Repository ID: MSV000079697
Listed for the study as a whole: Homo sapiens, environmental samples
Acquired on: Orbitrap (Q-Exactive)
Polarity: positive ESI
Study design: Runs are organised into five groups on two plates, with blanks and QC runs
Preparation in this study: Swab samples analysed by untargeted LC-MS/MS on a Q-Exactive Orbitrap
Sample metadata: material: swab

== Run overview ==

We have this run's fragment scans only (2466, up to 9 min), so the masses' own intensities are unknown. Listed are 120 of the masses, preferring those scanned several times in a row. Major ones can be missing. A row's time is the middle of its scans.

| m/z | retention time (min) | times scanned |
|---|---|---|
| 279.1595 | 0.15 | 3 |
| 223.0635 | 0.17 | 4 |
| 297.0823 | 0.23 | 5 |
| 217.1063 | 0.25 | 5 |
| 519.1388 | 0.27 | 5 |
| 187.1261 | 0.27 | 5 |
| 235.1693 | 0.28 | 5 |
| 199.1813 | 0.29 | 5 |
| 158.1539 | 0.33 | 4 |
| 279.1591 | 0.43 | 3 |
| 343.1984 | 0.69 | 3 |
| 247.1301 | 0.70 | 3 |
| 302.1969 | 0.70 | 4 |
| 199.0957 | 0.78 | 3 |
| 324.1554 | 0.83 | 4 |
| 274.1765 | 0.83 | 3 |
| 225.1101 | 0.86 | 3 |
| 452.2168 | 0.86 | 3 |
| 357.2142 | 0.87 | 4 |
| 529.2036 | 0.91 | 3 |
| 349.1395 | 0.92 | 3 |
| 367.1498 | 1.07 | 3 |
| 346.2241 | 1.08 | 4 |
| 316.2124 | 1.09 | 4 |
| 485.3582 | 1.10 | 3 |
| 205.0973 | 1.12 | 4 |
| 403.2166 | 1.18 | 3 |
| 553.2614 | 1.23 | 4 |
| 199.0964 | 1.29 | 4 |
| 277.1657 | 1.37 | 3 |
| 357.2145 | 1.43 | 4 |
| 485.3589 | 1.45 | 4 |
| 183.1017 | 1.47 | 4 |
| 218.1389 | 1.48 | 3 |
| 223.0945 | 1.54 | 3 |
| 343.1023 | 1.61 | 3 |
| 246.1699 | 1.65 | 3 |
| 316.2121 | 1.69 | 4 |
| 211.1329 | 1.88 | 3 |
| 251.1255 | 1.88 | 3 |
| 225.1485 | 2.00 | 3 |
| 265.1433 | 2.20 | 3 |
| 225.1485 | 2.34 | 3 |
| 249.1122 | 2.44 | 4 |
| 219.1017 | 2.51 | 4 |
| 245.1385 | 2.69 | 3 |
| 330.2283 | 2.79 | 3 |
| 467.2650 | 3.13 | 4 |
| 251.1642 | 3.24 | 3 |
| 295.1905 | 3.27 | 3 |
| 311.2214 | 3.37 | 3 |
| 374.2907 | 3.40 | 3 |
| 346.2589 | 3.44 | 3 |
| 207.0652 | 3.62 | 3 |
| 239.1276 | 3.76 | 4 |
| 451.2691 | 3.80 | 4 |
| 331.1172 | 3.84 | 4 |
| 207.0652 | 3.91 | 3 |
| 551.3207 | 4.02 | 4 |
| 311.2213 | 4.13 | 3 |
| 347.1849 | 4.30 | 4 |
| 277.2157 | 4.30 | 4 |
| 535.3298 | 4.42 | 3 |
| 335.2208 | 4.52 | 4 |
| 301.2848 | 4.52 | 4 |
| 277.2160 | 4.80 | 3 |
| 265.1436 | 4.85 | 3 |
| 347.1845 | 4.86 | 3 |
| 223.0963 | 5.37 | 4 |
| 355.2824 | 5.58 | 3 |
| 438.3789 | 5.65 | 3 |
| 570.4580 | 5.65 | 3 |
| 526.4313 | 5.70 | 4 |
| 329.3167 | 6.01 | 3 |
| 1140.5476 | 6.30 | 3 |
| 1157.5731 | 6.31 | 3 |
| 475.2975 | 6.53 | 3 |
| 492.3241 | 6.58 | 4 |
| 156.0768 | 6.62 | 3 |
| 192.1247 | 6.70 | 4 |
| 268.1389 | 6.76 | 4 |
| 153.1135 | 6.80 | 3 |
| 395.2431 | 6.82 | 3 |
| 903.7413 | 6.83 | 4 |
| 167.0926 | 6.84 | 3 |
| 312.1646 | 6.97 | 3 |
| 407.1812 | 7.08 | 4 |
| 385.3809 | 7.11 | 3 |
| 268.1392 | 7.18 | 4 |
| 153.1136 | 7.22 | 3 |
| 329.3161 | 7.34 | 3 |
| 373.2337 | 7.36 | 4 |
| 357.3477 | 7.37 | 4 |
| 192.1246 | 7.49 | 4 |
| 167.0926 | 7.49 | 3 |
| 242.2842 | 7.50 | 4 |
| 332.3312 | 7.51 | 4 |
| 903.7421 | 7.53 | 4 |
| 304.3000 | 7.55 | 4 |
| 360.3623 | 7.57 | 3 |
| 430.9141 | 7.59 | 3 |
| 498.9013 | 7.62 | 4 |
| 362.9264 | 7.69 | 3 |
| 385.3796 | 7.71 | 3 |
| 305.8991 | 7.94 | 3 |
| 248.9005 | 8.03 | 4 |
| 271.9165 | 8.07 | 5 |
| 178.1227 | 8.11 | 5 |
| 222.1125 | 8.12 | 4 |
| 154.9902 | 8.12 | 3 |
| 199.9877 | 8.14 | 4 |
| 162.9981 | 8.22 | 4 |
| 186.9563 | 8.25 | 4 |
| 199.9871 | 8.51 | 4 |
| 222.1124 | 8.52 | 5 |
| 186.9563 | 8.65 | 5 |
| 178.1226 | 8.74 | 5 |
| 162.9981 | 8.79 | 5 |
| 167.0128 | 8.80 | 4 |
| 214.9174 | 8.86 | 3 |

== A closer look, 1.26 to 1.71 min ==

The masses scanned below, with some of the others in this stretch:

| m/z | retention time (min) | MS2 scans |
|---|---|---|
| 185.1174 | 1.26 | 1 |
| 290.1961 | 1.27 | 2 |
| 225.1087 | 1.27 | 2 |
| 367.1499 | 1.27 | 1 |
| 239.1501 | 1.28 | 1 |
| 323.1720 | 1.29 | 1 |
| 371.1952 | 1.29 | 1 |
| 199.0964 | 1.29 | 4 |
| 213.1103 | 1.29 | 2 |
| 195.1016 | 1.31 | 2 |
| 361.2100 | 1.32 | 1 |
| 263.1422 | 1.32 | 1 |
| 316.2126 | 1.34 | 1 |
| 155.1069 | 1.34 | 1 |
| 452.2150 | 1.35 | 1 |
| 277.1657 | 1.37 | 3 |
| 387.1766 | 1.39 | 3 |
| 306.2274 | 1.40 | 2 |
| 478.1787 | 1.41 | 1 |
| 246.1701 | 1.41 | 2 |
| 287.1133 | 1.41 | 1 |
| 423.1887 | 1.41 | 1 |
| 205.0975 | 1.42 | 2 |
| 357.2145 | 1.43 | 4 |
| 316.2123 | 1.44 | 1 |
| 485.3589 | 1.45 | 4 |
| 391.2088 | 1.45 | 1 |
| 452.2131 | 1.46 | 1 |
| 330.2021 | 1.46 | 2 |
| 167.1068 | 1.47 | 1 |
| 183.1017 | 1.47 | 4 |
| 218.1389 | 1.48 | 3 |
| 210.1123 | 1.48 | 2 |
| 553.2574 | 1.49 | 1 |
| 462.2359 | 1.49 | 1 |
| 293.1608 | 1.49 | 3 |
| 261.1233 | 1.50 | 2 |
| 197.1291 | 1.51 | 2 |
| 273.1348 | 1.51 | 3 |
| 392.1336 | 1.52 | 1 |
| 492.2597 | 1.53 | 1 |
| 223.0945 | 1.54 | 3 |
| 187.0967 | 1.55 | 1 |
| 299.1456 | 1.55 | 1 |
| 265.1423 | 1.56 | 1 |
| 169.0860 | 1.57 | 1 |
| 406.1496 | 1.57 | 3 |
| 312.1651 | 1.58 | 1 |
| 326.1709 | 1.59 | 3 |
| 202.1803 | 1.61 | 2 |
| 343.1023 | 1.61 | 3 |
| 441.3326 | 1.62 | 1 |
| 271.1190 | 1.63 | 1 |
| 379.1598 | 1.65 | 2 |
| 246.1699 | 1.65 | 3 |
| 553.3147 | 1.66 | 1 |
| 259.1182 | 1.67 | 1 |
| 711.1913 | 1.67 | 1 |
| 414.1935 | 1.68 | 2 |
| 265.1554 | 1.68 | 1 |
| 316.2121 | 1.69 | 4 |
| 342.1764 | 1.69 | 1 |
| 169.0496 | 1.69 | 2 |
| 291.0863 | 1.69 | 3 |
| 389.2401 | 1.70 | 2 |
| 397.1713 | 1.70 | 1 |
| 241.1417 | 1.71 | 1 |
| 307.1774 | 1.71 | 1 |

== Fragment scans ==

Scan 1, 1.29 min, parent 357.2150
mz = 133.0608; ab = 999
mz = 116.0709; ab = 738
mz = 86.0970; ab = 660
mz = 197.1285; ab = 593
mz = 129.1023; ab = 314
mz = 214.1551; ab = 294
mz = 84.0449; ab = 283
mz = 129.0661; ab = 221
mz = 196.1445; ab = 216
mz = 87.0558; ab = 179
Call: Best ion formula, uncertain: C16H29N4O5+. A better scan would help confirm this. (p = 0.72).
Peak formulas, by exact mass: 214.1551 = C10H20N3O2+ (C6H9NO3 lost) | 197.1285 = C10H17N2O2+ (C6H12N2O3 lost) | 196.1445 = C10H18N3O+ (C6H11NO4 lost) | 133.0608 = C4H9N2O3+ | 129.1023 = C6H13N2O+ | 129.0661 = C5H9N2O2+ | 116.0709 = C5H10NO2+ | 87.0558 = C3H7N2O+ | 86.0970 = C5H12N+ | 84.0449 = C4H6NO+
Possible structures for C16H28N4O5 [M+H]+ (probability): Gln-Leu-Pro, CC(C)CC(NC(=O)C(N)CCC(N)=O)C(=O)N1CCCC1C(=O)O, p=0.29 | Gln-Ile-Pro, CCC(C)C(NC(=O)C(N)CCC(N)=O)C(=O)N1CCCC1C(=O)O, p=0.08 | none of these, p=0.63

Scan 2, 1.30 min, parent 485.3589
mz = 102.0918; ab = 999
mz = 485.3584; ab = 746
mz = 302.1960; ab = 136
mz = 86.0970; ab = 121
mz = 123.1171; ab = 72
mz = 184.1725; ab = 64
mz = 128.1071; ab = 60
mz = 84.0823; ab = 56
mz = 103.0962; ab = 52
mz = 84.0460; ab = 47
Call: [M+H]+ of C26H48N2O6; best candidate, uncertain: CC1(C)CC(OC(=O)CCC(=O)OC2CC(C)(C)N(CCO)C(C)(C)C2)CC(C)(C)N1CCO. (p = 0.70).
Peak formulas, by exact mass: 485.3584 = precursor | 302.1960 = C15H28NO5+ (C11H21NO lost) | 128.1071 = C7H14NO+ | 123.1171 = C9H15+ | 102.0918 = C5H12NO+ | 86.0970 = C5H12N+
Possible structures for C26H48N2O6 [M+H]+ (probability): CC1(C)CC(OC(=O)CCC(=O)OC2CC(C)(C)N(CCO)C(C)(C)C2)CC(C)(C)N1CCO, p=0.70 | CCON1C(C)(C)CC(OC(=O)CCC(=O)OC2CC(C)(C)N(OCC)C(C)(C)C2)CC1(C)C, p=0.04 | none of these, p=0.26

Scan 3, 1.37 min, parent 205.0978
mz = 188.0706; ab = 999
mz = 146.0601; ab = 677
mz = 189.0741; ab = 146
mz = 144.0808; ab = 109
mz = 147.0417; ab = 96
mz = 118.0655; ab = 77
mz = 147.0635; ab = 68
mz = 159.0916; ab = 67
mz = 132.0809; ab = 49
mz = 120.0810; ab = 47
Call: Putatively Tryptophan (C11H12N2O2, [M+H]+): NC(Cc1c[nH]c2ccccc12)C(=O)O Alternative with the same formula: O=C(O)CNCc1c[nH]c2ccccc12.
Peak formulas, by exact mass: 188.0706 = C11H10NO2+ (NH3 lost) | 159.0916 = C10H11N2+ (CH2O2 lost) | 146.0601 = C9H8NO+ (C2H5NO lost) | 144.0808 = C10H10N+ (CH3NO2 lost) | 132.0809 = C9H10N+ (C2H3NO2 lost) | 118.0655 = C8H8N+ (C3H5NO2 lost)

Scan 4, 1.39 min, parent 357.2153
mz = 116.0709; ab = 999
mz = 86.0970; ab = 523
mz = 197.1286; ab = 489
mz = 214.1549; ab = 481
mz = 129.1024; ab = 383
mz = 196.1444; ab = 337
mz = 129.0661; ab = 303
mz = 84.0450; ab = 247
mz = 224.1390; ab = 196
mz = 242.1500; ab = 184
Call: C16H29N4O5+; most likely C16H28N4O5 as [M+H]+. No structure assigned. (p = 0.95).
Peak formulas, by exact mass: 242.1500 = C11H20N3O3+ (C5H9NO2 lost) | 224.1390 = C11H18N3O2+ (C5H11NO3 lost) | 214.1549 = C10H20N3O2+ (C6H9NO3 lost) | 197.1286 = C10H17N2O2+ (C6H12N2O3 lost) | 196.1444 = C10H18N3O+ (C6H11NO4 lost) | 129.1024 = C6H13N2O+ | 129.0661 = C5H9N2O2+ | 116.0709 = C5H10NO2+ | 86.0970 = C5H12N+ | 84.0450 = C4H6NO+
Possible structures for C16H28N4O5 [M+H]+ (probability): Gln-Leu-Pro, CC(C)CC(NC(=O)C(N)CCC(N)=O)C(=O)N1CCCC1C(=O)O, p=0.46 | Gln-Ile-Pro, CCC(C)C(NC(=O)C(N)CCC(N)=O)C(=O)N1CCCC1C(=O)O, p=0.12 | none of these, p=0.42

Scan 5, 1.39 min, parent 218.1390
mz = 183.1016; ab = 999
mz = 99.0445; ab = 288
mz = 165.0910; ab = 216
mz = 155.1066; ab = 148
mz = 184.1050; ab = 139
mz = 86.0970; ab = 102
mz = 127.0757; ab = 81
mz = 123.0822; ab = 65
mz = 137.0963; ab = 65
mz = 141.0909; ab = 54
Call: Ion formula C10H20NO4+; adduct and structure open. (p = 1.00).
Peak formulas, by exact mass: 183.1016 = C10H15O3+ (H2O + NH3 lost) | 165.0910 = C10H13O2+ (2 H2O + NH3 lost) | 155.1066 = C9H15O2+ (CH5NO2 lost) | 141.0909 = C8H13O2+ (C2H7NO2 lost) | 137.0963 = C9H13O+ | 127.0757 = C7H11O2+ (C3H9NO2 lost) | 99.0445 = C5H7O2+ (C5H13NO2 lost)

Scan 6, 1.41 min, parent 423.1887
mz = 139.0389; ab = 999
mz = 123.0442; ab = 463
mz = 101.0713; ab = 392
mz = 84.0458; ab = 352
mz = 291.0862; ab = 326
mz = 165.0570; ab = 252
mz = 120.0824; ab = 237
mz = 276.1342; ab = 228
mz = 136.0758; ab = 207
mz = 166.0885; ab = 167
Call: By mass alone: 139.0389 C7H7O3+, 136.0758 C8H10NO+, 123.0442 C7H7O2+, 101.0713 C4H9N2O+. No formula scored well. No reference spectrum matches.

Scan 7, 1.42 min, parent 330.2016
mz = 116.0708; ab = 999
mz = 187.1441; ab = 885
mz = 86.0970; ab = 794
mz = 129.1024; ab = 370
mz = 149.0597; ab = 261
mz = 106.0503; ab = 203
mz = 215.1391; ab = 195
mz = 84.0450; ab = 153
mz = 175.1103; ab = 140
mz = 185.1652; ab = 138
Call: C15H28N3O5+; most likely C15H27N3O5 as [M+H]+. No structure assigned. (p = 0.93).
Peak formulas, by exact mass: 215.1391 = C10H19N2O3+ (C5H9NO2 lost) | 187.1441 = C9H19N2O2+ (C6H9NO3 lost) | 185.1652 = C10H21N2O+ (C5H7NO4 lost) | 175.1103 = C10H13N3+• | 149.0597 = C9H9O2+ | 129.1024 = C6H13N2O+ | 116.0708 = C5H10NO2+ | 106.0503 = C3H8NO3+ | 86.0970 = C5H12N+ | 84.0450 = C4H6NO+
Possible structures for C15H27N3O5 [M+H]+ (probability): Thr-Ile-Pro, CCC(C)C(NC(=O)C(N)C(C)O)C(=O)N1CCCC1C(=O)O, p=0.10 | Thr-Leu-Pro, CC(C)CC(NC(=O)C(N)C(C)O)C(=O)N1CCCC1C(=O)O, p=0.07 | none of these, p=0.83

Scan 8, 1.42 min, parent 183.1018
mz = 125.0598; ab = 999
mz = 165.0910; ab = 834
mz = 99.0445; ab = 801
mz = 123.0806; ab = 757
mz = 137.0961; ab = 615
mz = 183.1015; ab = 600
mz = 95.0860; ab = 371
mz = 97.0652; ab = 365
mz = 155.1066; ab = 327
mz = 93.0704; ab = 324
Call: Ion formula C10H15O3+; adduct and structure open. (p = 1.00).
Peak formulas, by exact mass: 183.1015 = precursor | 165.0910 = C10H13O2+ (H2O lost) | 155.1066 = C9H15O2+ (CO lost) | 137.0961 = C9H13O+ (CH2O2 lost) | 125.0598 = C7H9O2+ (C3H6O lost) | 99.0445 = C5H7O2+ (C5H8O lost) | 97.0652 = C6H9O+ (C4H6O2 lost) | 95.0860 = C7H11+ (C3H4O3 lost) | 93.0704 = C7H9+ (C3H6O3 lost)

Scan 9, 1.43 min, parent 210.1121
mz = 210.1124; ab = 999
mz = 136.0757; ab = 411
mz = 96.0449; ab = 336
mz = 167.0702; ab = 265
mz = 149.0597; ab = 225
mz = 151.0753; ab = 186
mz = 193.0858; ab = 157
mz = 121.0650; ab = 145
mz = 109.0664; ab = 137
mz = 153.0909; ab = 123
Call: C11H16NO3+; most likely C11H15NO3 as [M+H]+. No structure assigned. (p = 0.85).
Peak formulas, by exact mass: 210.1124 = precursor | 193.0858 = C11H13O3+ (NH3 lost) | 167.0702 = C9H11O3+ (C2H5N lost) | 153.0909 = C9H13O2+ (C2H3NO lost) | 151.0753 = C9H11O2+ (C2H5NO lost) | 149.0597 = C9H9O2+ (C2H7NO lost) | 136.0757 = C8H10NO+ (C3H6O2 lost) | 121.0650 = C8H9O+ (C3H7NO2 lost) | 96.0449 = C5H6NO+ (C6H10O2 lost)
Possible structures for C11H15NO3 [M+H]+ (probability): Tyrosine ethyl ester, CCOC(=O)C(N)Cc1ccc(O)cc1, p=0.17 | NCCOC(=O)CCc1ccccc1O, p=0.06 | none of these, p=0.77

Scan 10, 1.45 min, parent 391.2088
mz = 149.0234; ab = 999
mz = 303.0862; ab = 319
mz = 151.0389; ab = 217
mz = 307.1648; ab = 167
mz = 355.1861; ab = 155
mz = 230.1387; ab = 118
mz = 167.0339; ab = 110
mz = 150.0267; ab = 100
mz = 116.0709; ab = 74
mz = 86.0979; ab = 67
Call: Best ion formula, uncertain: C17H31N2O8+. (p = 0.68).
Peak formulas, by exact mass: 355.1861 = C17H27N2O6+ (2 H2O lost) | 307.1648 = C16H23N2O4+ | 230.1387 = C11H20NO4+ (C6H11NO4 lost) | 167.0339 = C8H7O4+ | 151.0389 = C8H7O3+ | 149.0234 = C8H5O3+ | 116.0709 = C5H10NO2+

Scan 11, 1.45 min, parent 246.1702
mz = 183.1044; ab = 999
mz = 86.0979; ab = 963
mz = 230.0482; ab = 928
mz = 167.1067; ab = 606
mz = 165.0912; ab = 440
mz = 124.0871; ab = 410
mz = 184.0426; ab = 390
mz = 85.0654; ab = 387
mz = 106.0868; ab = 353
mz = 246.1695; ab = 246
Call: Ion formula C12H24NO4+; adduct and structure open. Much of the strong signal is not assigned to this ion.

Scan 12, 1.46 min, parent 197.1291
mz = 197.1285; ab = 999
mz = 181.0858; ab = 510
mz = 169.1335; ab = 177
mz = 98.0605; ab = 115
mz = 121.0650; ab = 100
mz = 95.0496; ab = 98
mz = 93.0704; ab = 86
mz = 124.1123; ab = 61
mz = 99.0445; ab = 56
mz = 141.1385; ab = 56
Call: Best ion formula, uncertain: C10H17N2O2+. (p = 0.83).
Peak formulas, by exact mass: 197.1285 = precursor | 169.1335 = C9H17N2O+ (CO lost) | 141.1385 = C8H17N2+ (C2O2 lost) | 124.1123 = C8H14N+ (C2H3NO2 lost) | 121.0650 = C8H9O+ (C2H8N2O lost) | 99.0445 = C5H7O2+ (C5H10N2 lost) | 98.0605 = C5H8NO+ (C5H9NO lost) | 95.0496 = C6H7O+ (C4H10N2O lost) | 93.0704 = C7H9+ (C3H8N2O2 lost)

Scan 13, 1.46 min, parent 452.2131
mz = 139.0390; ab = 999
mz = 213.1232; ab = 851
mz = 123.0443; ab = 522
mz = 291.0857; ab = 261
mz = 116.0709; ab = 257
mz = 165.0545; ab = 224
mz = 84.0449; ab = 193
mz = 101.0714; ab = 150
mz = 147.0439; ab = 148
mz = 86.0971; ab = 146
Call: C20H30N5O7+; most likely C20H29N5O7 as [M+H]+. No structure assigned. (p = 0.90).
Peak formulas, by exact mass: 291.0857 = C15H15O6+ (C5H15N5O lost) | 213.1232 = C10H17N2O3+ | 165.0545 = C9H9O3+ | 147.0439 = C9H7O2+ | 139.0390 = C7H7O3+ | 123.0443 = C7H7O2+ | 116.0709 = C5H10NO2+ | 101.0714 = C4H9N2O+ | 86.0971 = C5H12N+ | 84.0449 = C4H6NO+
Possible structures for C20H29N5O7 [M+H]+ (probability): NC(=O)CCC(NC(=O)C1CCC(=O)N1)C(=O)N1CCCC1C(=O)N1CCCC1C(=O)O (in silico), p=0.13 | none of these, p=0.87

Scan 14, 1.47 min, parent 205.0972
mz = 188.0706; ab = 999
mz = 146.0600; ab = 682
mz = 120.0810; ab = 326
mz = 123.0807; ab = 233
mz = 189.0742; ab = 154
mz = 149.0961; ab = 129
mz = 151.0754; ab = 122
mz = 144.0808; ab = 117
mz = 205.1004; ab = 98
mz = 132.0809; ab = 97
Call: Likely Tryptophan, NC(Cc1c[nH]c2ccccc12)C(=O)O (C11H12N2O2, [M+H]+). (p = 0.78).
Peak formulas, by exact mass: 188.0706 = C11H10NO2+ (NH3 lost) | 151.0754 = C9H11O2+ (C2H2N2 lost) | 149.0961 = C10H13O+ (CN2O lost) | 146.0600 = C9H8NO+ (C2H5NO lost) | 144.0808 = C10H10N+ (CH3NO2 lost) | 132.0809 = C9H10N+ (C2H3NO2 lost) | 120.0810 = C8H10N+ (C3H3NO2 lost)
Possible structures for C11H12N2O2 [M+H]+ (probability): Tryptophan, NC(Cc1c[nH]c2ccccc12)C(=O)O, p=0.78 | 2-(1H-indol-3-ylmethylamino)acetic acid, O=C(O)CNCc1c[nH]c2ccccc12, p=0.05 | none of these, p=0.17

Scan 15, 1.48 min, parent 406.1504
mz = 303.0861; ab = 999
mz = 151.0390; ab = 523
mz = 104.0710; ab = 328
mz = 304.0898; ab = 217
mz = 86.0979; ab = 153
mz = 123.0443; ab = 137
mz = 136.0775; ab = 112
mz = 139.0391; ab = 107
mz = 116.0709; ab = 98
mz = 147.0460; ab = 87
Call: C20H24NO8+; most likely C20H23NO8 as [M+H]+. No structure assigned. (p = 0.91).
Peak formulas, by exact mass: 303.0861 = C16H15O6+ (C4H9NO2 lost) | 151.0390 = C8H7O3+ | 139.0391 = C7H7O3+ | 123.0443 = C7H7O2+ | 116.0709 = C5H10NO2+ | 104.0710 = C4H10NO2+
Possible structures for C20H23NO8 [M+H]+ (probability): O=C(O)CCCNCc1c(O)cc(O)c2c1OC(c1ccc(O)c(O)c1)C(O)C2 (in silico), p=0.20 | none of these, p=0.80

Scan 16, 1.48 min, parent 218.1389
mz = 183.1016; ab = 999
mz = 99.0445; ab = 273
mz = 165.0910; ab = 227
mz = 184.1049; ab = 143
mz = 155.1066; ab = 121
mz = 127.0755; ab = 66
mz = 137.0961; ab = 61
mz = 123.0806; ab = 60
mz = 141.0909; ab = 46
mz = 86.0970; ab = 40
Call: C10H20NO4+; most likely C10H16O4 as [M+NH4]+. No structure assigned. (p = 0.99).
Peak formulas, by exact mass: 183.1016 = C10H15O3+ (H2O + NH3 lost) | 165.0910 = C10H13O2+ (2 H2O + NH3 lost) | 155.1066 = C9H15O2+ (CH5NO2 lost) | 141.0909 = C8H13O2+ (C2H7NO2 lost) | 137.0961 = C9H13O+ | 127.0755 = C7H11O2+ (C3H9NO2 lost) | 99.0445 = C5H7O2+ (C5H13NO2 lost)
Possible structures for C10H16O4 [M+NH4]+ (probability): 6,9-dioxo-decanoic acid, CC(=O)CCC(=O)CCCCC(=O)O, p=0.18 | none of these, p=0.82

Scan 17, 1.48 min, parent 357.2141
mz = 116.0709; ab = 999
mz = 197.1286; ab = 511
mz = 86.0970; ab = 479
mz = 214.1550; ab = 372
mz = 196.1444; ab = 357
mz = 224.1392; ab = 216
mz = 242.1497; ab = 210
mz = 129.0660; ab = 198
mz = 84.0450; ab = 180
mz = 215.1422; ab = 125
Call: C16H29N4O5+; most likely C16H28N4O5 as [M+H]+. No structure assigned. (p = 0.97).
Peak formulas, by exact mass: 242.1497 = C11H20N3O3+ (C5H9NO2 lost) | 224.1392 = C11H18N3O2+ (C5H11NO3 lost) | 215.1422 = C13H17N3+• | 214.1550 = C10H20N3O2+ (C6H9NO3 lost) | 197.1286 = C10H17N2O2+ (C6H12N2O3 lost) | 196.1444 = C10H18N3O+ (C6H11NO4 lost) | 129.0660 = C5H9N2O2+ | 116.0709 = C5H10NO2+ | 86.0970 = C5H12N+ | 84.0450 = C4H6NO+
Possible structures for C16H28N4O5 [M+H]+ (probability): Gln-Leu-Pro, CC(C)CC(NC(=O)C(N)CCC(N)=O)C(=O)N1CCCC1C(=O)O, p=0.46 | Gln-Ile-Pro, CCC(C)C(NC(=O)C(N)CCC(N)=O)C(=O)N1CCCC1C(=O)O, p=0.12 | none of these, p=0.42

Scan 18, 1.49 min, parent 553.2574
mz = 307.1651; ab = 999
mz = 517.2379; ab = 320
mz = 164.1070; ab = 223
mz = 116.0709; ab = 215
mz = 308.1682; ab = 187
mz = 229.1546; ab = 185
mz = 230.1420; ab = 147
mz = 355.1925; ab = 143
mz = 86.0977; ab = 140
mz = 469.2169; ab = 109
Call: Losses from the precursor: 2 H2O to 517.2379. By mass alone: 164.1070 C10H14NO+, 116.0709 C5H10NO2+. No formula scored well. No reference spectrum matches.

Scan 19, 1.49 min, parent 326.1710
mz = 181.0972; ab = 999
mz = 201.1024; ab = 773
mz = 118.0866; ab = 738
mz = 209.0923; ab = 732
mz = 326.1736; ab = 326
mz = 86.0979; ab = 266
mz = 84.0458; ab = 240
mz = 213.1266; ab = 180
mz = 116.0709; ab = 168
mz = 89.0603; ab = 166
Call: C15H24N3O5+; most likely C15H23N3O5 as [M+H]+. No structure assigned. (p = 0.94).
Peak formulas, by exact mass: 326.1736 = precursor | 213.1266 = C13H15N3+• | 209.0923 = C10H13N2O3+ (C5H11NO2 lost) | 201.1024 = C12H13N2O+ | 181.0972 = C9H13N2O2+ (C6H11NO3 lost) | 118.0866 = C5H12NO2+ | 116.0709 = C5H10NO2+ | 89.0603 = C4H9O2+

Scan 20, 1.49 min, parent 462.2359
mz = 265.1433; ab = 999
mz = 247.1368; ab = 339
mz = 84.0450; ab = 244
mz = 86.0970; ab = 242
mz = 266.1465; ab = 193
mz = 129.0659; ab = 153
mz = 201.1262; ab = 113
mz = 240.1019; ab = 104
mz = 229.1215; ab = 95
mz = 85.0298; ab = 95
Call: Ion formula C21H36NO10+; adduct and structure open. (p = 0.97).
Peak formulas, by exact mass: 265.1433 = C15H21O4+ (C6H15NO6 lost) | 247.1368 = C18H17N+• | 240.1019 = C15H14NO2+ | 229.1215 = C15H17O2+

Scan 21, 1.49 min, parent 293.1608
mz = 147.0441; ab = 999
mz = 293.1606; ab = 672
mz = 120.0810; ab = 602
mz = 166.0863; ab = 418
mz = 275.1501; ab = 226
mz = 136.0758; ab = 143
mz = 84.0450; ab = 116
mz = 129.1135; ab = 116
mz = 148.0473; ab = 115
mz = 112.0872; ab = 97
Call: C14H21N4O3+; most likely C14H20N4O3 as [M+H]+. No structure assigned. (p = 0.79).
Peak formulas, by exact mass: 293.1606 = precursor | 275.1501 = C14H19N4O2+ (H2O lost) | 166.0863 = C9H12NO2+ (C5H9N3O lost) | 147.0441 = C9H7O2+ (C5H14N4O lost) | 136.0758 = C8H10NO+ (C6H11N3O2 lost) | 129.1135 = C5H13N4+ (C9H8O3 lost) | 120.0810 = C8H10N+ (C6H11N3O3 lost) | 112.0872 = C5H10N3+ (C9H11NO3 lost) | 84.0450 = C4H6NO+
Possible structures for C14H20N4O3 [M+H]+ (probability): N=C(N)NCC(O)CCNC(=O)C=Cc1ccc(O)cc1, p=0.44 | NC(N)=NCCC(O)CNC(=O)C=Cc1ccc(O)cc1, p=0.09 | none of these, p=0.47

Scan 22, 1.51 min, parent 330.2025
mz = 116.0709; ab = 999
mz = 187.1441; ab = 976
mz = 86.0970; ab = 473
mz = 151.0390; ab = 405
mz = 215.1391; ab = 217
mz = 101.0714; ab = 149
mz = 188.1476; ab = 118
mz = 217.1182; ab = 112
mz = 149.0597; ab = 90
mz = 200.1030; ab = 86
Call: C15H28N3O5+; most likely C15H27N3O5 as [M+H]+. No structure assigned. (p = 0.97).
Peak formulas, by exact mass: 217.1182 = C9H17N2O4+ (C6H11NO lost) | 215.1391 = C10H19N2O3+ (C5H9NO2 lost) | 200.1030 = C8H14N3O3+ (C7H14O2 lost) | 187.1441 = C9H19N2O2+ (C6H9NO3 lost) | 151.0390 = C8H7O3+ | 149.0597 = C9H9O2+ | 116.0709 = C5H10NO2+ | 101.0714 = C4H9N2O+ | 86.0970 = C5H12N+

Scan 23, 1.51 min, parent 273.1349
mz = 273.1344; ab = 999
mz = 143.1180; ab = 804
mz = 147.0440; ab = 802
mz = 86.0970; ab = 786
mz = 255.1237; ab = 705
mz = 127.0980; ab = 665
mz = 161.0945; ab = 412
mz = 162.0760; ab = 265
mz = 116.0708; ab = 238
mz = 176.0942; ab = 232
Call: C14H17N4O2+; most likely C14H16N4O2 as [M+H]+. No structure assigned. (p = 0.92).
Peak formulas, by exact mass: 273.1344 = precursor | 255.1237 = C14H15N4O+ (H2O lost) | 176.0942 = C10H12N2O+• | 161.0945 = C9H11N3+• | 147.0440 = C9H7O2+ (C5H10N4 lost) | 127.0980 = C5H11N4+ (C9H6O2 lost) | 116.0708 = C5H10NO2+ (C9H7N3 lost) | 86.0970 = C5H12N+ (C9H5N3O2 lost)

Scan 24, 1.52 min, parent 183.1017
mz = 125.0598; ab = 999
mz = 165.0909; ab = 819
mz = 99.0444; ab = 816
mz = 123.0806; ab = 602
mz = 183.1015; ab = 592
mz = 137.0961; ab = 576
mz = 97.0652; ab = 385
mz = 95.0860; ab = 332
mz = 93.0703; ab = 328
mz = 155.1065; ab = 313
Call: Comes out with scan 16, and together they fit one molecule, C10H16O4, as [M+NH4]+ there and [M+H-H2O]+ here. The ion is then C10H15O3+.
Peak formulas, by exact mass: 183.1015 = precursor | 165.0909 = C10H13O2+ (H2O lost) | 155.1065 = C9H15O2+ (CO lost) | 137.0961 = C9H13O+ (CH2O2 lost) | 125.0598 = C7H9O2+ (C3H6O lost) | 99.0444 = C5H7O2+ (C5H8O lost) | 97.0652 = C6H9O+ (C4H6O2 lost) | 95.0860 = C7H11+ (C3H4O3 lost) | 93.0703 = C7H9+ (C3H6O3 lost)

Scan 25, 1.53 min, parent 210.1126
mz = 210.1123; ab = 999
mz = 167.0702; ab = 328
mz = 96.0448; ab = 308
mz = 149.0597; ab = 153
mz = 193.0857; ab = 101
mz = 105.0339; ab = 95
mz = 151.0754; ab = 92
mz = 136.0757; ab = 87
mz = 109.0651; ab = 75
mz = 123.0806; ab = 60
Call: C11H16NO3+; most likely C11H15NO3 as [M+H]+. No structure assigned. (p = 0.84).
Peak formulas, by exact mass: 210.1123 = precursor | 193.0857 = C11H13O3+ (NH3 lost) | 167.0702 = C9H11O3+ (C2H5N lost) | 151.0754 = C9H11O2+ (C2H5NO lost) | 149.0597 = C9H9O2+ (C2H7NO lost) | 136.0757 = C8H10NO+ (C3H6O2 lost) | 109.0651 = C7H9O+ (C4H7NO2 lost) | 105.0339 = C7H5O+ (C4H11NO2 lost) | 96.0448 = C5H6NO+ (C6H10O2 lost)

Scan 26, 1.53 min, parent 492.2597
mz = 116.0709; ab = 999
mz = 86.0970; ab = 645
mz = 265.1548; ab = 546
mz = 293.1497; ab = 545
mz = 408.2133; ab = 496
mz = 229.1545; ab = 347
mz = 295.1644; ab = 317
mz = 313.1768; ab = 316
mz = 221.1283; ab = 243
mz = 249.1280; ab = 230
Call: By mass alone: 116.0709 C5H10NO2+, 86.0970 C5H12N+. No formula scored well. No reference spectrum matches.

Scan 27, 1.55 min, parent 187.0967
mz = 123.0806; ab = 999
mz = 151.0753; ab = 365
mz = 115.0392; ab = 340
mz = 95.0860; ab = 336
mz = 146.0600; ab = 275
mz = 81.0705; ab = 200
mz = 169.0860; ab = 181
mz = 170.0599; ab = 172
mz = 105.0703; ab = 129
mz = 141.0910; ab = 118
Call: C9H15O4+; most likely C9H14O4 as [M+H]+. No structure assigned. (p = 0.92).
Peak formulas, by exact mass: 169.0860 = C9H13O3+ (H2O lost) | 151.0753 = C9H11O2+ (2 H2O lost) | 141.0910 = C8H13O2+ (CH2O2 lost) | 115.0392 = C5H7O3+ (C4H8O lost) | 105.0703 = C8H9+ | 95.0860 = C7H11+ (C2H4O4 lost) | 81.0705 = C6H9+ (C3H6O4 lost)

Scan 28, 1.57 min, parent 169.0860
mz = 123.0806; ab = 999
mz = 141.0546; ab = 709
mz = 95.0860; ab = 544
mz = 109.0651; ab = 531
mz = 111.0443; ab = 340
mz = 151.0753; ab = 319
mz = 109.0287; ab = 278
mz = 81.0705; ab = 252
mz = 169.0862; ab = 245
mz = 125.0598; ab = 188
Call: Elutes with scan 27, and together they fit one molecule, C9H14O4, as [M+H]+ there and [M+H-H2O]+ here. The ion is then C9H13O3+.
Peak formulas, by exact mass: 169.0862 = precursor | 151.0753 = C9H11O2+ (H2O lost) | 141.0546 = C7H9O3+ (C2H4 lost) | 125.0598 = C7H9O2+ (C2H4O lost) | 111.0443 = C6H7O2+ (C3H6O lost) | 109.0651 = C7H9O+ (C2H4O2 lost) | 109.0287 = C6H5O2+ (C3H8O lost) | 95.0860 = C7H11+ (C2H2O3 lost) | 81.0705 = C6H9+ (C3H4O3 lost)

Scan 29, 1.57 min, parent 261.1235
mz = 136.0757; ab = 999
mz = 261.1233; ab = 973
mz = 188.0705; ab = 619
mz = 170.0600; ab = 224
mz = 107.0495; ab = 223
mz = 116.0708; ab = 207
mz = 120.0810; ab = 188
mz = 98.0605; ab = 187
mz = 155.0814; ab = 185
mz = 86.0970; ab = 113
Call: [M+H]+ of C14H16N2O3; a weak lead is cyclo(tyrosyl-prolyl), O=C1NC(Cc2ccc(O)cc2)C(=O)N2CCCC12 or something close to it. (p = 0.62). Likely class: Carboxylic acids and derivatives.
Peak formulas, by exact mass: 261.1233 = precursor | 188.0705 = C11H10NO2+ (C3H7NO lost) | 170.0600 = C11H8NO+ (C3H9NO2 lost) | 155.0814 = C7H11N2O2+ (C7H6O lost) | 136.0757 = C8H10NO+ (C6H7NO2 lost) | 120.0810 = C8H10N+ (C6H7NO3 lost) | 116.0708 = C5H10NO2+ (C9H7NO lost) | 107.0495 = C7H7O+ (C7H10N2O2 lost) | 98.0605 = C5H8NO+ (C9H9NO2 lost) | 86.0970 = C5H12N+ (C9H5NO3 lost)

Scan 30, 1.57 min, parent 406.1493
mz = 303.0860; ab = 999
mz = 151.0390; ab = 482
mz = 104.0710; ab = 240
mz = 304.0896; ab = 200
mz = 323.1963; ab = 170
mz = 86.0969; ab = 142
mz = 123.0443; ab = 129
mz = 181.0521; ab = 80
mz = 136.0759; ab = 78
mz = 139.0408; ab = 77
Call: C20H24NO8+; most likely C20H23NO8 as [M+H]+. No structure assigned. (p = 0.92). Likely class: Flavonoids.
Peak formulas, by exact mass: 303.0860 = C16H15O6+ (C4H9NO2 lost) | 151.0390 = C8H7O3+ | 136.0759 = C8H10NO+ | 123.0443 = C7H7O2+ | 104.0710 = C4H10NO2+ | 86.0969 = C5H12N+
Possible structures for C20H23NO8 [M+H]+ (probability): O=C(O)CCCNCc1c(O)cc(O)c2c1OC(c1ccc(O)c(O)c1)C(O)C2 (in silico), p=0.20 | none of these, p=0.80

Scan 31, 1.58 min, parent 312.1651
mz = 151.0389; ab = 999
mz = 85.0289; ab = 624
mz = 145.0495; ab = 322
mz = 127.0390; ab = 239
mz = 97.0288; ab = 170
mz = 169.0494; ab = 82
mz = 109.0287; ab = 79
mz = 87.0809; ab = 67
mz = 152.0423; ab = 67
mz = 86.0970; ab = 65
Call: C12H26NO8+; most likely C12H22O8 as [M+NH4]+. No structure assigned. A better scan would help confirm this. (p = 0.84).
Peak formulas, by exact mass: 169.0494 = C8H9O4+ | 151.0389 = C8H7O3+ | 145.0495 = C6H9O4+ | 127.0390 = C6H7O3+ | 109.0287 = C6H5O2+ | 97.0288 = C5H5O2+ | 87.0809 = C5H11O+ | 85.0289 = C4H5O2+

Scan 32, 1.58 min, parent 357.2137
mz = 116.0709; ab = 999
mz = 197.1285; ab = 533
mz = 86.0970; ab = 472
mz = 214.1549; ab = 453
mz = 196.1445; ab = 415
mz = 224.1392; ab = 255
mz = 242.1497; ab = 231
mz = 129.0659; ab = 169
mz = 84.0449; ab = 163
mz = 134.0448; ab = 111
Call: C16H29N4O5+; most likely C16H28N4O5 as [M+H]+. No structure assigned. (p = 0.98).
Peak formulas, by exact mass: 242.1497 = C11H20N3O3+ (C5H9NO2 lost) | 224.1392 = C11H18N3O2+ (C5H11NO3 lost) | 214.1549 = C10H20N3O2+ (C6H9NO3 lost) | 197.1285 = C10H17N2O2+ (C6H12N2O3 lost) | 196.1445 = C10H18N3O+ (C6H11NO4 lost) | 134.0448 = C4H8NO4+ | 129.0659 = C5H9N2O2+ | 116.0709 = C5H10NO2+ | 86.0970 = C5H12N+ | 84.0449 = C4H6NO+
Possible structures for C16H28N4O5 [M+H]+ (probability): Gln-Leu-Pro, CC(C)CC(NC(=O)C(N)CCC(N)=O)C(=O)N1CCCC1C(=O)O, p=0.46 | Gln-Ile-Pro, CCC(C)C(NC(=O)C(N)CCC(N)=O)C(=O)N1CCCC1C(=O)O, p=0.12 | none of these, p=0.42

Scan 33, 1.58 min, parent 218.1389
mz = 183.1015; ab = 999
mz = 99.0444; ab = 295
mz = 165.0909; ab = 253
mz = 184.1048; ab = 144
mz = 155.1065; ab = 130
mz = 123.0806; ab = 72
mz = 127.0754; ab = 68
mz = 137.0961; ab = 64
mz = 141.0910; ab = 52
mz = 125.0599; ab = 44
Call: C10H20NO4+; most likely C10H16O4 as [M+NH4]+. No structure assigned. (p = 0.99).
Peak formulas, by exact mass: 183.1015 = C10H15O3+ (H2O + NH3 lost) | 165.0909 = C10H13O2+ (2 H2O + NH3 lost) | 155.1065 = C9H15O2+ (CH5NO2 lost) | 141.0910 = C8H13O2+ (C2H7NO2 lost) | 137.0961 = C9H13O+ | 127.0754 = C7H11O2+ (C3H9NO2 lost) | 125.0599 = C7H9O2+ | 99.0444 = C5H7O2+ (C5H13NO2 lost)
Possible structures for C10H16O4 [M+NH4]+ (probability): 6,9-dioxo-decanoic acid, CC(=O)CCC(=O)CCCCC(=O)O, p=0.18 | none of these, p=0.82

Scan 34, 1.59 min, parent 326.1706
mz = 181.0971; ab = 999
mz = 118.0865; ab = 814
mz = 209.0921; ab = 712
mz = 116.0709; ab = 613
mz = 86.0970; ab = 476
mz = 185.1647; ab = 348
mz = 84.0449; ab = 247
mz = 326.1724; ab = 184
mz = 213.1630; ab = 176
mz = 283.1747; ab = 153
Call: C15H24N3O5+; most likely C15H23N3O5 as [M+H]+. No structure assigned. (p = 0.96).
Peak formulas, by exact mass: 326.1724 = precursor | 209.0921 = C10H13N2O3+ (C5H11NO2 lost) | 185.1647 = C10H21N2O+ (C5H3NO4 lost) | 181.0971 = C9H13N2O2+ (C6H11NO3 lost) | 118.0865 = C5H12NO2+ | 116.0709 = C5H10NO2+ | 86.0970 = C5H12N+ | 84.0449 = C4H6NO+

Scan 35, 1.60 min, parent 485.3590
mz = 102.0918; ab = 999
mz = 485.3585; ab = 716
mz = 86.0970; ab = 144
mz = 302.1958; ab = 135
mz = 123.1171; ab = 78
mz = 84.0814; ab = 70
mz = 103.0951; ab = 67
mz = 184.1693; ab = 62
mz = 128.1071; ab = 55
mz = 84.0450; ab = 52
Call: [M+H]+ of C26H48N2O6; best candidate, uncertain: CC1(C)CC(OC(=O)CCC(=O)OC2CC(C)(C)N(CCO)C(C)(C)C2)CC(C)(C)N1CCO. (p = 0.70).
Peak formulas, by exact mass: 485.3585 = precursor | 302.1958 = C15H28NO5+ (C11H21NO lost) | 184.1693 = C11H22NO+ | 128.1071 = C7H14NO+ | 123.1171 = C9H15+ | 102.0918 = C5H12NO+ | 86.0970 = C5H12N+ | 84.0814 = C5H10N+ | 84.0450 = C4H6NO+
Possible structures for C26H48N2O6 [M+H]+ (probability): CC1(C)CC(OC(=O)CCC(=O)OC2CC(C)(C)N(CCO)C(C)(C)C2)CC(C)(C)N1CCO, p=0.70 | CCON1C(C)(C)CC(OC(=O)CCC(=O)OC2CC(C)(C)N(OCC)C(C)(C)C2)CC1(C)C, p=0.04 | none of these, p=0.26

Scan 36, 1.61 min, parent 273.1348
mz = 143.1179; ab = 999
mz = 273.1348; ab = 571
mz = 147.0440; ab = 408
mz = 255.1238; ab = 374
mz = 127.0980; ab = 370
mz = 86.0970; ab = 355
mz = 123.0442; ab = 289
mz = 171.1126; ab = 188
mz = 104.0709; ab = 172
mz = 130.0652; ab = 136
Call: Ion formula C14H17N4O2+; adduct and structure open. (p = 0.94).
Peak formulas, by exact mass: 273.1348 = precursor | 255.1238 = C14H15N4O+ (H2O lost) | 147.0440 = C9H7O2+ (C5H10N4 lost) | 130.0652 = C9H8N+ (C5H9N3O2 lost) | 127.0980 = C5H11N4+ (C9H6O2 lost) | 123.0442 = C7H7O2+ (C7H10N4 lost) | 104.0709 = C4H10NO2+ (C10H7N3 lost) | 86.0970 = C5H12N+ (C9H5N3O2 lost)

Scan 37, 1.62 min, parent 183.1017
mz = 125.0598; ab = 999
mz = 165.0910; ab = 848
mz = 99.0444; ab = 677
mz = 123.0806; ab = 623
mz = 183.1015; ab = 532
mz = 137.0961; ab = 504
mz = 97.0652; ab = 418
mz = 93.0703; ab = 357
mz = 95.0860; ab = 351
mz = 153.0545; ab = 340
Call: Appears at about the same time as scan 16, and together they fit one molecule, C10H16O4, as [M+NH4]+ there and [M+H-H2O]+ here. The ion is then C10H15O3+.
Peak formulas, by exact mass: 183.1015 = precursor | 165.0910 = C10H13O2+ (H2O lost) | 153.0545 = C8H9O3+ (C2H6 lost) | 137.0961 = C9H13O+ (CH2O2 lost) | 125.0598 = C7H9O2+ (C3H6O lost) | 99.0444 = C5H7O2+ (C5H8O lost) | 97.0652 = C6H9O+ (C4H6O2 lost) | 95.0860 = C7H11+ (C3H4O3 lost) | 93.0703 = C7H9+ (C3H6O3 lost)

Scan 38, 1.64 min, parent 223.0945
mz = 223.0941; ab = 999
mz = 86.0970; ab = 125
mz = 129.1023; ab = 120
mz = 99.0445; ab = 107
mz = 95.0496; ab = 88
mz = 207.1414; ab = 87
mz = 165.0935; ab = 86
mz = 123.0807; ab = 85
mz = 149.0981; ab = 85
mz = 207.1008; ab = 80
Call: Elutes with scan 16, and together they fit one molecule, C10H16O4, as [M+NH4]+ there and [M+Na]+ here. Going by this scan only: By mass alone: 129.1023 C6H13N2O+, 99.0445 C5H7O2+, 95.0496 C6H7O+, 86.0970 C5H12N+. No formula scored well. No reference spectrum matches.

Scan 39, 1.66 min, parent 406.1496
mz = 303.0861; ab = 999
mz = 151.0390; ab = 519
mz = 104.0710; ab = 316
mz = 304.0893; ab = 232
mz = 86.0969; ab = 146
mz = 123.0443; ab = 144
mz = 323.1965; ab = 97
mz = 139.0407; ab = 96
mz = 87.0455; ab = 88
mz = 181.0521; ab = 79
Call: C20H24NO8+; most likely C20H23NO8 as [M+H]+. No structure assigned. (p = 0.93).
Peak formulas, by exact mass: 303.0861 = C16H15O6+ (C4H9NO2 lost) | 151.0390 = C8H7O3+ | 123.0443 = C7H7O2+ | 104.0710 = C4H10NO2+ | 86.0969 = C5H12N+
Possible structures for C20H23NO8 [M+H]+ (probability): O=C(O)CCCNCc1c(O)cc(O)c2c1OC(c1ccc(O)c(O)c1)C(O)C2 (in silico), p=0.20 | none of these, p=0.80

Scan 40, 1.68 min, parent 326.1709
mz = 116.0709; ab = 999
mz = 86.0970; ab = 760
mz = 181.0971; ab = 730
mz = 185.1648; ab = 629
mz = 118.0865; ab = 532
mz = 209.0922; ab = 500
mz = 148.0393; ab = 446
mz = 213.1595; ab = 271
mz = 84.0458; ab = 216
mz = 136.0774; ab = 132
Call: C15H24N3O5+; most likely C15H23N3O5 as [M+H]+. No structure assigned. (p = 0.94).
Peak formulas, by exact mass: 213.1595 = C11H21N2O2+ (C4H3NO3 lost) | 209.0922 = C10H13N2O3+ (C5H11NO2 lost) | 185.1648 = C10H21N2O+ (C5H3NO4 lost) | 181.0971 = C9H13N2O2+ (C6H11NO3 lost) | 148.0393 = C8H6NO2+ (C7H18N2O3 lost) | 118.0865 = C5H12NO2+ | 116.0709 = C5H10NO2+ | 86.0970 = C5H12N+

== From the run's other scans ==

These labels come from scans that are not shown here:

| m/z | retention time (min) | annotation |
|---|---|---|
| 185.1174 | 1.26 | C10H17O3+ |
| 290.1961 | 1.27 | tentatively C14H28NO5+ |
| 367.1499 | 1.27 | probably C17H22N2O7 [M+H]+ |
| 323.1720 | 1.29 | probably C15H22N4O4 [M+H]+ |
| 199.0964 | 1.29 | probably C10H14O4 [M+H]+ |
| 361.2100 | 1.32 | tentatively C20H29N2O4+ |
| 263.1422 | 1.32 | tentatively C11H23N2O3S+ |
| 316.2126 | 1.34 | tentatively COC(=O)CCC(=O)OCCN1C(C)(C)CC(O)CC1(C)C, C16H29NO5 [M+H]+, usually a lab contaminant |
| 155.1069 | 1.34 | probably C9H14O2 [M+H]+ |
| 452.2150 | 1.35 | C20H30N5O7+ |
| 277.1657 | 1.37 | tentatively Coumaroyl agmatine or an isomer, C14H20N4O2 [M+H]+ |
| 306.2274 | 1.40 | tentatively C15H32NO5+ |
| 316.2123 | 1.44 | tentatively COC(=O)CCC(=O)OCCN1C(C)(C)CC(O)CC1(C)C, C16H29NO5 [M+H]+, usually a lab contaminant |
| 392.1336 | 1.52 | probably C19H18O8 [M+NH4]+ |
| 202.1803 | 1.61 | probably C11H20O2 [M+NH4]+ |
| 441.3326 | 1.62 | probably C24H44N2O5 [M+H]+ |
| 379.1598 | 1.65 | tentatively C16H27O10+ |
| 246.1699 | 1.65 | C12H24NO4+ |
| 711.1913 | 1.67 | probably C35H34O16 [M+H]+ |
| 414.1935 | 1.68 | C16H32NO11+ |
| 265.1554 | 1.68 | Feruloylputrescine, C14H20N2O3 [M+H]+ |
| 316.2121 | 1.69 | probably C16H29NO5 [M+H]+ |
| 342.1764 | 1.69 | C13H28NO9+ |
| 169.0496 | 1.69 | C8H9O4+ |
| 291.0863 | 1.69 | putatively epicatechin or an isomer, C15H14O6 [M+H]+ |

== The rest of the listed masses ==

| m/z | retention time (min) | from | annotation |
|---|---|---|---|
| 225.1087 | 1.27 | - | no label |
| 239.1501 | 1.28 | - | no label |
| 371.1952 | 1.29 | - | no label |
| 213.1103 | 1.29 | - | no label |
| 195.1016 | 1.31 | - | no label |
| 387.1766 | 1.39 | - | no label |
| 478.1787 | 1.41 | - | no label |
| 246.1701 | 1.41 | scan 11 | probably C12H24NO4+ (the spectrum may be mixed) |
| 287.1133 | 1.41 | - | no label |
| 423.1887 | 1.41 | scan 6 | no label |
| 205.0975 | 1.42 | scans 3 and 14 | putatively Tryptophan or an isomer, C11H12N2O2 [M+H]+ |
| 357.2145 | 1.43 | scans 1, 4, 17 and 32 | probably C16H28N4O5 [M+H]+ |
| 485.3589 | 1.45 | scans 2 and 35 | tentatively CC1(C)CC(OC(=O)CCC(=O)OC2CC(C)(C)N(CCO)C(C)(C)C2)CC(C)(C)N1CCO, C26H48N2O6 [M+H]+, usually a lab contaminant |
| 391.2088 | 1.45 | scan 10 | tentatively C17H31N2O8+ |
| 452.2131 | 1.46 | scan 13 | probably C20H29N5O7 [M+H]+ |
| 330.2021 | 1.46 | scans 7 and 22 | probably C15H27N3O5 [M+H]+ |
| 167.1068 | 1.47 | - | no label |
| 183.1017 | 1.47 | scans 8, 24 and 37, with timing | probably [M+H-H2O]+ of the molecule that gives 218.1389 (C10H16O4) |
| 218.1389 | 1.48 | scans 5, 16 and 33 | probably C10H16O4 [M+NH4]+ |
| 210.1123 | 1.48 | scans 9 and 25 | probably C11H15NO3 [M+H]+ |
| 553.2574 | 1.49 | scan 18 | no label |
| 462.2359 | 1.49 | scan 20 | C21H36NO10+ |
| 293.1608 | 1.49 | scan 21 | probably C14H20N4O3 [M+H]+ |
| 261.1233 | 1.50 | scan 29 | tentatively cyclo(tyrosyl-prolyl) or an isomer, C14H16N2O3 [M+H]+ |
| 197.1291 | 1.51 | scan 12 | tentatively C10H17N2O2+ |
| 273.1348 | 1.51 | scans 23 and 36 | probably C14H16N4O2 [M+H]+ |
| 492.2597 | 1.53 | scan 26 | no label |
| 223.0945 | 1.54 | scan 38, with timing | probably [M+Na]+ of the molecule that gives 218.1389 (C10H16O4) |
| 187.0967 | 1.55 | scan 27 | probably C9H14O4 [M+H]+ |
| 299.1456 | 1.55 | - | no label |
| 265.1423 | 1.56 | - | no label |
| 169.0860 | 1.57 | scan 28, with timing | probably [M+H-H2O]+ of the molecule that gives 187.0967 (C9H14O4) |
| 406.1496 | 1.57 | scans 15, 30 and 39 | probably C20H23NO8 [M+H]+ |
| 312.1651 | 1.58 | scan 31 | probably C12H22O8 [M+NH4]+ |
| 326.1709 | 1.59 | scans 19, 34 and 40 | probably C15H23N3O5 [M+H]+ |
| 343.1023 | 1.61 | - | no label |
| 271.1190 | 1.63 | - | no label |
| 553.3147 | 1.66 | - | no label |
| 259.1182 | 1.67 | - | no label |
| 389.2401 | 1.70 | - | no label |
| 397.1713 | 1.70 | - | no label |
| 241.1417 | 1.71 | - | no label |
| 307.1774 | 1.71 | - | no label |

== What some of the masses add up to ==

- At 1.48 min, 3 masses probably come from one molecule, C10H16O4: 218.1389 [M+NH4]+, 223.0945 [M+Na]+ and 183.1017 [M+H-H2O]+.
- At 1.55 min, 2 masses probably come from one molecule, C9H14O4: 187.0967 [M+H]+ and 169.0860 [M+H-H2O]+.